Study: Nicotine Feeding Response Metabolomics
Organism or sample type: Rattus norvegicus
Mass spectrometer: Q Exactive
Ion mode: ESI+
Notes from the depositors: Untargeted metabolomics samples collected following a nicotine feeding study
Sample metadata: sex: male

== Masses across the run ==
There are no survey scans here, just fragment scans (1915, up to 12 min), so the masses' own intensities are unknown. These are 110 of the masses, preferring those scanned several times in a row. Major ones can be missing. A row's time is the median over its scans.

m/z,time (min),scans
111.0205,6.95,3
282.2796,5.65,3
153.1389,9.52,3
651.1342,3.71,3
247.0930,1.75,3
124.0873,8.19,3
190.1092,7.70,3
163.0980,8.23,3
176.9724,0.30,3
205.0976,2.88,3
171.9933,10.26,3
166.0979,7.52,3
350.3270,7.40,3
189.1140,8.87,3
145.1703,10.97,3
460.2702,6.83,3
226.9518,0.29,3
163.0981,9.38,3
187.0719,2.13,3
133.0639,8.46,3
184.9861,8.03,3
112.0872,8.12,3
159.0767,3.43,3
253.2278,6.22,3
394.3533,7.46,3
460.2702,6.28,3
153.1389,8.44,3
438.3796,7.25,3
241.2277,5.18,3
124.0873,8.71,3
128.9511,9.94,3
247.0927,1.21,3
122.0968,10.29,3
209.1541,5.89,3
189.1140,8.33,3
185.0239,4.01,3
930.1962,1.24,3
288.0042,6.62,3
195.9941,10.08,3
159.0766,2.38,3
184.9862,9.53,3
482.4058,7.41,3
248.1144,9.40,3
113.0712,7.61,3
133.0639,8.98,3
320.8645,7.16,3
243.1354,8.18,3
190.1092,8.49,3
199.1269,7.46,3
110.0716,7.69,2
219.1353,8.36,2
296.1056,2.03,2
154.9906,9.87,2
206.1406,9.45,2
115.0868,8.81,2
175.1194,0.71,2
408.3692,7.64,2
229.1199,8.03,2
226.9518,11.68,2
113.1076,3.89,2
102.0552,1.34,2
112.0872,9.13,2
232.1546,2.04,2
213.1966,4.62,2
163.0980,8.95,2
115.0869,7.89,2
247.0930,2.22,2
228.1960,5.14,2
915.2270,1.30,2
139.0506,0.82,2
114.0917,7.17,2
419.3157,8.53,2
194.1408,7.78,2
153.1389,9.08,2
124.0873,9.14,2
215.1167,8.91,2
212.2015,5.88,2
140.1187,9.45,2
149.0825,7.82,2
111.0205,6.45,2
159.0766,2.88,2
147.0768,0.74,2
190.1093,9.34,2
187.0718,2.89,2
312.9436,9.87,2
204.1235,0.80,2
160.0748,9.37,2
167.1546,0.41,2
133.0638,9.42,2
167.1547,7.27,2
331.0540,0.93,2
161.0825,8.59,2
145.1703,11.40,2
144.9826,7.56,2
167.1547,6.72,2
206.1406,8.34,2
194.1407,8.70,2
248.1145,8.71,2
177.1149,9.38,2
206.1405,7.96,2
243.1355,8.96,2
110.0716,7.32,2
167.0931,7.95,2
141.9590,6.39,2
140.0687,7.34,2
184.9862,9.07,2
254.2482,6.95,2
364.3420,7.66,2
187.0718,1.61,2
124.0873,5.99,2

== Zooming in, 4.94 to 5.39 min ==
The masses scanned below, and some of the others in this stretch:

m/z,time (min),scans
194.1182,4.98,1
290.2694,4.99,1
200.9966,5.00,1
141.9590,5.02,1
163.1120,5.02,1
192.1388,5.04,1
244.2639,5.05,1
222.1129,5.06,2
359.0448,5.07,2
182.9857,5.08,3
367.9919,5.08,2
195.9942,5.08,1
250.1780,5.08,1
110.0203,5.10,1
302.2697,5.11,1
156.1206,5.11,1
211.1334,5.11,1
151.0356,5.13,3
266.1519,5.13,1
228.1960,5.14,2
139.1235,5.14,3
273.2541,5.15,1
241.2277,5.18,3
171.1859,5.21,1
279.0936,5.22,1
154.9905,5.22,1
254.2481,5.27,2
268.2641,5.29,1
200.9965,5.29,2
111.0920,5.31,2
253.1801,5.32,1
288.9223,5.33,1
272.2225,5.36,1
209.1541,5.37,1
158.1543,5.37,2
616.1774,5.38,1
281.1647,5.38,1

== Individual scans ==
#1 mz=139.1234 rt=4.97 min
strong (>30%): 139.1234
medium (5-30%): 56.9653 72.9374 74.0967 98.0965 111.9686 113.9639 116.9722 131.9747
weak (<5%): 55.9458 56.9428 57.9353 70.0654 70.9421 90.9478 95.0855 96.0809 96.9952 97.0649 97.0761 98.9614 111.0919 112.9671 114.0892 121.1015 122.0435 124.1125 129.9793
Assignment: Tentative composition C8H15N2+. This spectrum alone may not be enough to confirm it.

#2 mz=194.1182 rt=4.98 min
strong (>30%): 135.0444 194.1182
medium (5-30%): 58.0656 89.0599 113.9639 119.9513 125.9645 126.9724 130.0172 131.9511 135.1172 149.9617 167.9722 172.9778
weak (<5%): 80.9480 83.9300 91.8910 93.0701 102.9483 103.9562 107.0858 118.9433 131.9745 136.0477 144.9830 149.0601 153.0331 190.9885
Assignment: Tentative composition C11H16NO2+. A better scan would help confirm this.

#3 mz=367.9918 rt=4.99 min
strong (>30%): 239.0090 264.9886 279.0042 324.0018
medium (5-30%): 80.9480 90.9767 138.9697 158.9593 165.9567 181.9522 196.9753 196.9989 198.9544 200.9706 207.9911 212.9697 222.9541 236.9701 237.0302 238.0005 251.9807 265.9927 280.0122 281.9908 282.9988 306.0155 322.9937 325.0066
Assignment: Reads as metal adduct ion. A better scan would help confirm this.

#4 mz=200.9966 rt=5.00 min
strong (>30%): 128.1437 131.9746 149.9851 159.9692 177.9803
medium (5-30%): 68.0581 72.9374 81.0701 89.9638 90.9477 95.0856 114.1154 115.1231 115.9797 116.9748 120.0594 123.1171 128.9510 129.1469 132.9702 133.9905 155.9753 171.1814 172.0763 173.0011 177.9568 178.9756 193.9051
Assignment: Reads as inorganic or metal-containing ion.

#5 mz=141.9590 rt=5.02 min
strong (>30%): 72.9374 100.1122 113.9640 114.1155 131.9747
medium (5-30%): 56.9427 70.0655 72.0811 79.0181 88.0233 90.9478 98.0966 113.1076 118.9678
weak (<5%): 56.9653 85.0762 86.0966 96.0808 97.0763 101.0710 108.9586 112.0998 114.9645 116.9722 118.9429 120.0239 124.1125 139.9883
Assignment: Reads as inorganic or metal-containing ion. A better scan would help confirm this.

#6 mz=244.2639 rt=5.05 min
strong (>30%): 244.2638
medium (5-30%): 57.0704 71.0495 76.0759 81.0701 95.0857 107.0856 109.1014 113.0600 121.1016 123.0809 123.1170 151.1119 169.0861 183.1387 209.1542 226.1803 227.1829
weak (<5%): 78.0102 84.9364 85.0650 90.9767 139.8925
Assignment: Tentative composition C15H34NO+.

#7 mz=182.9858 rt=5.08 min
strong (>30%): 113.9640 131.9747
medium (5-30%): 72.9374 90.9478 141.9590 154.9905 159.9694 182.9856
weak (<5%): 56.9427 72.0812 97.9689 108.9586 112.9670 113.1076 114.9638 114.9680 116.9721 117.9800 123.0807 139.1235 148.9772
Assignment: Reads as inorganic or metal-containing ion.

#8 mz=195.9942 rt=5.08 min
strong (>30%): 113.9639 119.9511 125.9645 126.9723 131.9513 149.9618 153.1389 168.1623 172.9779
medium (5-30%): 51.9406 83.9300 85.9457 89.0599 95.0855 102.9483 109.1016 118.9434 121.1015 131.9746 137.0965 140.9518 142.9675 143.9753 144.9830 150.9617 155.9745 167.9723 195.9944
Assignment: Reads as inorganic or metal-containing ion.

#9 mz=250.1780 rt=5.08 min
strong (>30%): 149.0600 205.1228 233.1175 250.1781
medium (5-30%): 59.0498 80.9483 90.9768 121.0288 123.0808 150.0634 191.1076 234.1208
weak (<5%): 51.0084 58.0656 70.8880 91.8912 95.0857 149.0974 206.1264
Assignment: Composition C13H25NNaO2+; not identified further. Another ion of the same compound would help confirm this. Some main peaks are unassigned, so the spectrum may be mixed.

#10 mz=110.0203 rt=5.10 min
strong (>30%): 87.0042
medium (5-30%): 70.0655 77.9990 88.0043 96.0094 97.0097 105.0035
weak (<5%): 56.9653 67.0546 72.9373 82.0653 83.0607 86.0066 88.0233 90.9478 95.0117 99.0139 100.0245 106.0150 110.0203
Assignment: Reads as inorganic or metal-containing ion.

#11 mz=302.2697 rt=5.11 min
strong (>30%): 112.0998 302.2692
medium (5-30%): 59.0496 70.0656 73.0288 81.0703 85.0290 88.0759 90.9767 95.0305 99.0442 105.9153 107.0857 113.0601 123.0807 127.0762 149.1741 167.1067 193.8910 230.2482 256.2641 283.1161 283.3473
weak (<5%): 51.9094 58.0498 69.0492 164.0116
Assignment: Tentative composition C17H36NO3+. A better scan would help confirm this.
Assigned peaks: m/z 59.0496 C3H7O+ | m/z 70.0656 C4H8N+ | m/z 73.0288 C3H5O2+ | m/z 81.0703 C6H9+ | m/z 85.0290 C4H5O2+ | m/z 88.0759 C4H10NO+ | m/z 99.0442 C5H7O2+ | m/z 107.0857 C8H11+ | m/z 113.0601 C6H9O2+ | m/z 123.0807 C8H11O+ | m/z 127.0762 C7H11O2+ | m/z 230.2482 C14H32NO+ | m/z 256.2641 C16H34NO+ | m/z 302.2692 precursor

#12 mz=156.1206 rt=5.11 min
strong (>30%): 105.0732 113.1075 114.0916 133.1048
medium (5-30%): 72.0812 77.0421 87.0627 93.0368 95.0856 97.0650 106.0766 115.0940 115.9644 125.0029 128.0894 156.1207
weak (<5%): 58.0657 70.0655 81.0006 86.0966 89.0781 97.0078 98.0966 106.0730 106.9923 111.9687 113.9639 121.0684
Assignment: Losses from the precursor: C2H4 to 128.0894.

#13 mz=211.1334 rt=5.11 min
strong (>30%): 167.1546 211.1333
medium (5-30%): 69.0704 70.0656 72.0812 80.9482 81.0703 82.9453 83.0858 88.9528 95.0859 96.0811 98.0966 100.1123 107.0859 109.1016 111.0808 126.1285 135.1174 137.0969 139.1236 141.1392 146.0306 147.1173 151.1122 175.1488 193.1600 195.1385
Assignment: Losses from the precursor: C2H4O2 to 151.1122, CH2O2 + H2O to 147.1173. Fragments with one fitting formula: 151.1122 C10H15O+, 147.1173 C11H15+, 141.1392 C8H17N2+, 139.1236 C8H15N2+, 137.0969 C9H13O+, 135.1174 C10H15+, 111.0808 C7H11O+, 109.1016 C8H13+, 107.0859 C8H11+, 100.1123 C6H14N+, 95.0859 C7H11+, 83.0858 C6H11+, 81.0703 C6H9+, 72.0812 C4H10N+, 69.0704 C5H9+.

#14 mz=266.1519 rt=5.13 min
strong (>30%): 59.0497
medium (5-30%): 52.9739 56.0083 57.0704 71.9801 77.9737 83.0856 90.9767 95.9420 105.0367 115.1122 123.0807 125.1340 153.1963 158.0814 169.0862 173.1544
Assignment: Tentative composition C13H25KNO2+. Another ion of the same compound would help confirm this.
Assigned peaks: m/z 57.0704 C4H9+ | m/z 59.0497 C3H7O+ | m/z 77.9737 C2HKN+ | m/z 83.0856 C6H11+ | m/z 115.1122 C7H15O+ | m/z 123.0807 C8H11O+ | m/z 173.1544 C10H21O2+

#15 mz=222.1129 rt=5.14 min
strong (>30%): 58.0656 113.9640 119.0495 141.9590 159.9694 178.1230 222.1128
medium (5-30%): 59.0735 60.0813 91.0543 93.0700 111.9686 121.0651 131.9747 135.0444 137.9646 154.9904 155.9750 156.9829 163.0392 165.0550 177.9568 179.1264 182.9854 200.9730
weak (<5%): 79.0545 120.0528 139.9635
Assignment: Tentative composition C12H16NO3+.

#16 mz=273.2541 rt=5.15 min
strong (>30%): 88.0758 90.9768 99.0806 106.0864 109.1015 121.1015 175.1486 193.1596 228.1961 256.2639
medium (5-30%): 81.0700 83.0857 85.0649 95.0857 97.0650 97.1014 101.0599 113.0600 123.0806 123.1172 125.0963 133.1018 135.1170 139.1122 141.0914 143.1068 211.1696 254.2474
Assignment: Tentative composition C15H33N2O2+. This spectrum alone may not be enough to confirm it.
Assigned peaks: m/z 81.0700 C6H9+ | m/z 83.0857 C6H11+ | m/z 85.0649 C5H9O+ | m/z 88.0758 C4H10NO+ | m/z 95.0857 C7H11+ | m/z 97.0650 C6H9O+ | m/z 97.1014 C7H13+ | m/z 99.0806 C6H11O+ | m/z 101.0599 C5H9O2+ | m/z 106.0864 C4H12NO2+ | m/z 109.1015 C8H13+ | m/z 113.0600 C6H9O2+ | m/z 121.1015 C9H13+ | m/z 123.0806 C8H11O+ | m/z 123.1172 C9H15+ | m/z 125.0963 C8H13O+ | m/z 133.1018 C10H13+ | m/z 135.1170 C10H15+ | m/z 139.1122 C9H15O+ | m/z 141.0914 C8H13O2+ | m/z 143.1068 C8H15O2+ | m/z 228.1961 C13H26NO2+

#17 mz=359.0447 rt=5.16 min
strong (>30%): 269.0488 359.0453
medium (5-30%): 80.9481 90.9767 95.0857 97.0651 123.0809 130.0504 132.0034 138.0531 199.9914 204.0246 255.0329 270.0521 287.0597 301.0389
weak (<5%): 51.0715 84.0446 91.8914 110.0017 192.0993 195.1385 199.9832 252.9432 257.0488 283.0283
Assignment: Fragments with one fitting formula: 130.0504 C5H8NO3+, 123.0809 C8H11O+, 97.0651 C6H9O+, 95.0857 C7H11+, 84.0446 C4H6NO+. Candidate ion formulas, none certain: C9H12N4NaO10+, score 0.24.

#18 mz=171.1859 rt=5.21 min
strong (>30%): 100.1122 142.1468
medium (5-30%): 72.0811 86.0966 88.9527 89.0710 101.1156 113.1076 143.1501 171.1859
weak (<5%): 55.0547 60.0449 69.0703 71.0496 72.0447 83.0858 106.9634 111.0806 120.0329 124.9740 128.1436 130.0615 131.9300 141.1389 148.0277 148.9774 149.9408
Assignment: Likely formula C10H22N2 ([M+H]+, ion C10H23N2+).
Possible structures for C10H22N2 [M+H]+ (probability): 0.16 N,N,N',N'-tetraethylethene-1,2-diamine, CCN(C=CN(CC)CC)CC | 0.84 other
Assigned peaks: m/z 72.0811 C4H10N+ | m/z 86.0966 C5H12N+ | m/z 100.1122 C6H14N+ | m/z 113.1076 C6H13N2+ | m/z 128.1436 C8H18N+ | m/z 171.1859 precursor

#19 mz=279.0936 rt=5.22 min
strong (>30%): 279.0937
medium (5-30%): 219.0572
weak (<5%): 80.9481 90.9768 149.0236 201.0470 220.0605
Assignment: Tentative composition C18H16OP+.

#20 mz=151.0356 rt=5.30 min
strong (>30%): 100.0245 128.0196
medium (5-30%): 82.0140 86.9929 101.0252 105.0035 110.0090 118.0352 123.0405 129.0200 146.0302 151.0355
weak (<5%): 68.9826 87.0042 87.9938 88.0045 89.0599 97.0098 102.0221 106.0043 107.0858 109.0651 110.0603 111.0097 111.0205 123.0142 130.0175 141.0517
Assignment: Probably not a sample metabolite as such: magnesium adduct ion, MgC5H7N2O2+.

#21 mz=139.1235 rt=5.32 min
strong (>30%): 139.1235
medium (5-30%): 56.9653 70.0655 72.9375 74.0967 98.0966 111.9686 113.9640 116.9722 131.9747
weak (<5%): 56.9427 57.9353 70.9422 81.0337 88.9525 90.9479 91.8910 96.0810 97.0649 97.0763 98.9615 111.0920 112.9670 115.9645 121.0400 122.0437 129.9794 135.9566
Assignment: Tentative composition C8H15N2+. This spectrum alone may not be enough to confirm it.

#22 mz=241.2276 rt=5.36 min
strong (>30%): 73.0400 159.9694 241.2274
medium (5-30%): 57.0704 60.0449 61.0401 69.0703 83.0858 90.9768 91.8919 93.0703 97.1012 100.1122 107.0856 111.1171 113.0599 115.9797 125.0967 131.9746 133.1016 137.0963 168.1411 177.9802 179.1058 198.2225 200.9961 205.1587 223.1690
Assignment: Likely formula C14H28N2O ([M+H]+, ion C14H29N2O+). A better scan would help confirm this.
Possible structures for C14H28N2O [M+H]+ (probability): 0.07 4-undecylimidazolidin-2-one, CCCCCCCCCCCC1CNC(=O)N1 | 0.06 5,5-dipentyl-1,3-diazinan-2-one, CCCCCC1(CCCCC)CNC(=O)NC1 | 0.03 4,5,6-tri(propan-2-yl)-1,3-diazepan-2-one, CC(C)C1CNC(=O)NC(C(C)C)C1C(C)C | 0.03 CCCCCC1(CCCCC)CCNC(=O)N1 (in silico) | 0.81 other
Assigned peaks: m/z 57.0704 C4H9+ | m/z 60.0449 C2H6NO+ | m/z 69.0703 C5H9+ | m/z 73.0400 C2H5N2O+ | m/z 83.0858 C6H11+ | m/z 93.0703 C7H9+ | m/z 97.1012 C7H13+ | m/z 100.1122 C6H14N+ | m/z 107.0856 C8H11+ | m/z 111.1171 C8H15+ | m/z 125.0967 C8H13O+ | m/z 198.2225 C13H28N+ | m/z 241.2274 precursor

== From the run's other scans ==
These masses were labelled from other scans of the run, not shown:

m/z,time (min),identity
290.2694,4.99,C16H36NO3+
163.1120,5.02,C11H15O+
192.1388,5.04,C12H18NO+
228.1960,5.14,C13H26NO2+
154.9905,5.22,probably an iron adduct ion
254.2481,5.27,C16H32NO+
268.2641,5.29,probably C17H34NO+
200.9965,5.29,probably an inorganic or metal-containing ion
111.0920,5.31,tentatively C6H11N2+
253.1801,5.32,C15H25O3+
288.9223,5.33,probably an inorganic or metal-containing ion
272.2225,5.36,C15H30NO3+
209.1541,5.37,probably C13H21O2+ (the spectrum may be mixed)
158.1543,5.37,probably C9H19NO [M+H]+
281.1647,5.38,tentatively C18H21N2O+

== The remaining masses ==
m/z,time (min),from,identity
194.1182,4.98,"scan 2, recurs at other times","tentatively C11H16NO2+ (perhaps background, or a peak's tail)"
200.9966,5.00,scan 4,probably an inorganic or metal-containing ion
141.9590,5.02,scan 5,probably an inorganic or metal-containing ion
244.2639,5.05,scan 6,tentatively C15H34NO+
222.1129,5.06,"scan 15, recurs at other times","tentatively C12H16NO3+ (perhaps background, or a peak's tail)"
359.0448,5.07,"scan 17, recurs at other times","not assigned (perhaps background, or a peak's tail)"
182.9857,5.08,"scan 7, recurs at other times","probably an inorganic or metal-containing ion (perhaps background, or a peak's tail)"
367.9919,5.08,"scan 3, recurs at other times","probably a metal adduct ion (perhaps background, or a peak's tail)"
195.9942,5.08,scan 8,probably an inorganic or metal-containing ion
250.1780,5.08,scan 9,probably C13H25NNaO2+ (the spectrum may be mixed)
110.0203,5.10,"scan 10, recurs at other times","probably an inorganic or metal-containing ion (perhaps background, or a peak's tail)"
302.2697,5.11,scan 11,tentatively C17H36NO3+
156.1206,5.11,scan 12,not assigned
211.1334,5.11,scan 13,not assigned
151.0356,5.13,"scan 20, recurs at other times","probably a magnesium adduct ion (perhaps background, or a peak's tail)"
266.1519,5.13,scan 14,tentatively C13H25KNO2+
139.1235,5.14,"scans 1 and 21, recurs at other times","tentatively C8H15N2+ (perhaps background, or a peak's tail)"
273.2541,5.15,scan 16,tentatively C15H33N2O2+
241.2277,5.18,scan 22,probably C14H28N2O [M+H]+
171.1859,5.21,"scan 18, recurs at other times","probably C10H22N2 [M+H]+ (perhaps background, or a peak's tail)"
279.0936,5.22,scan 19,tentatively C18H16OP+
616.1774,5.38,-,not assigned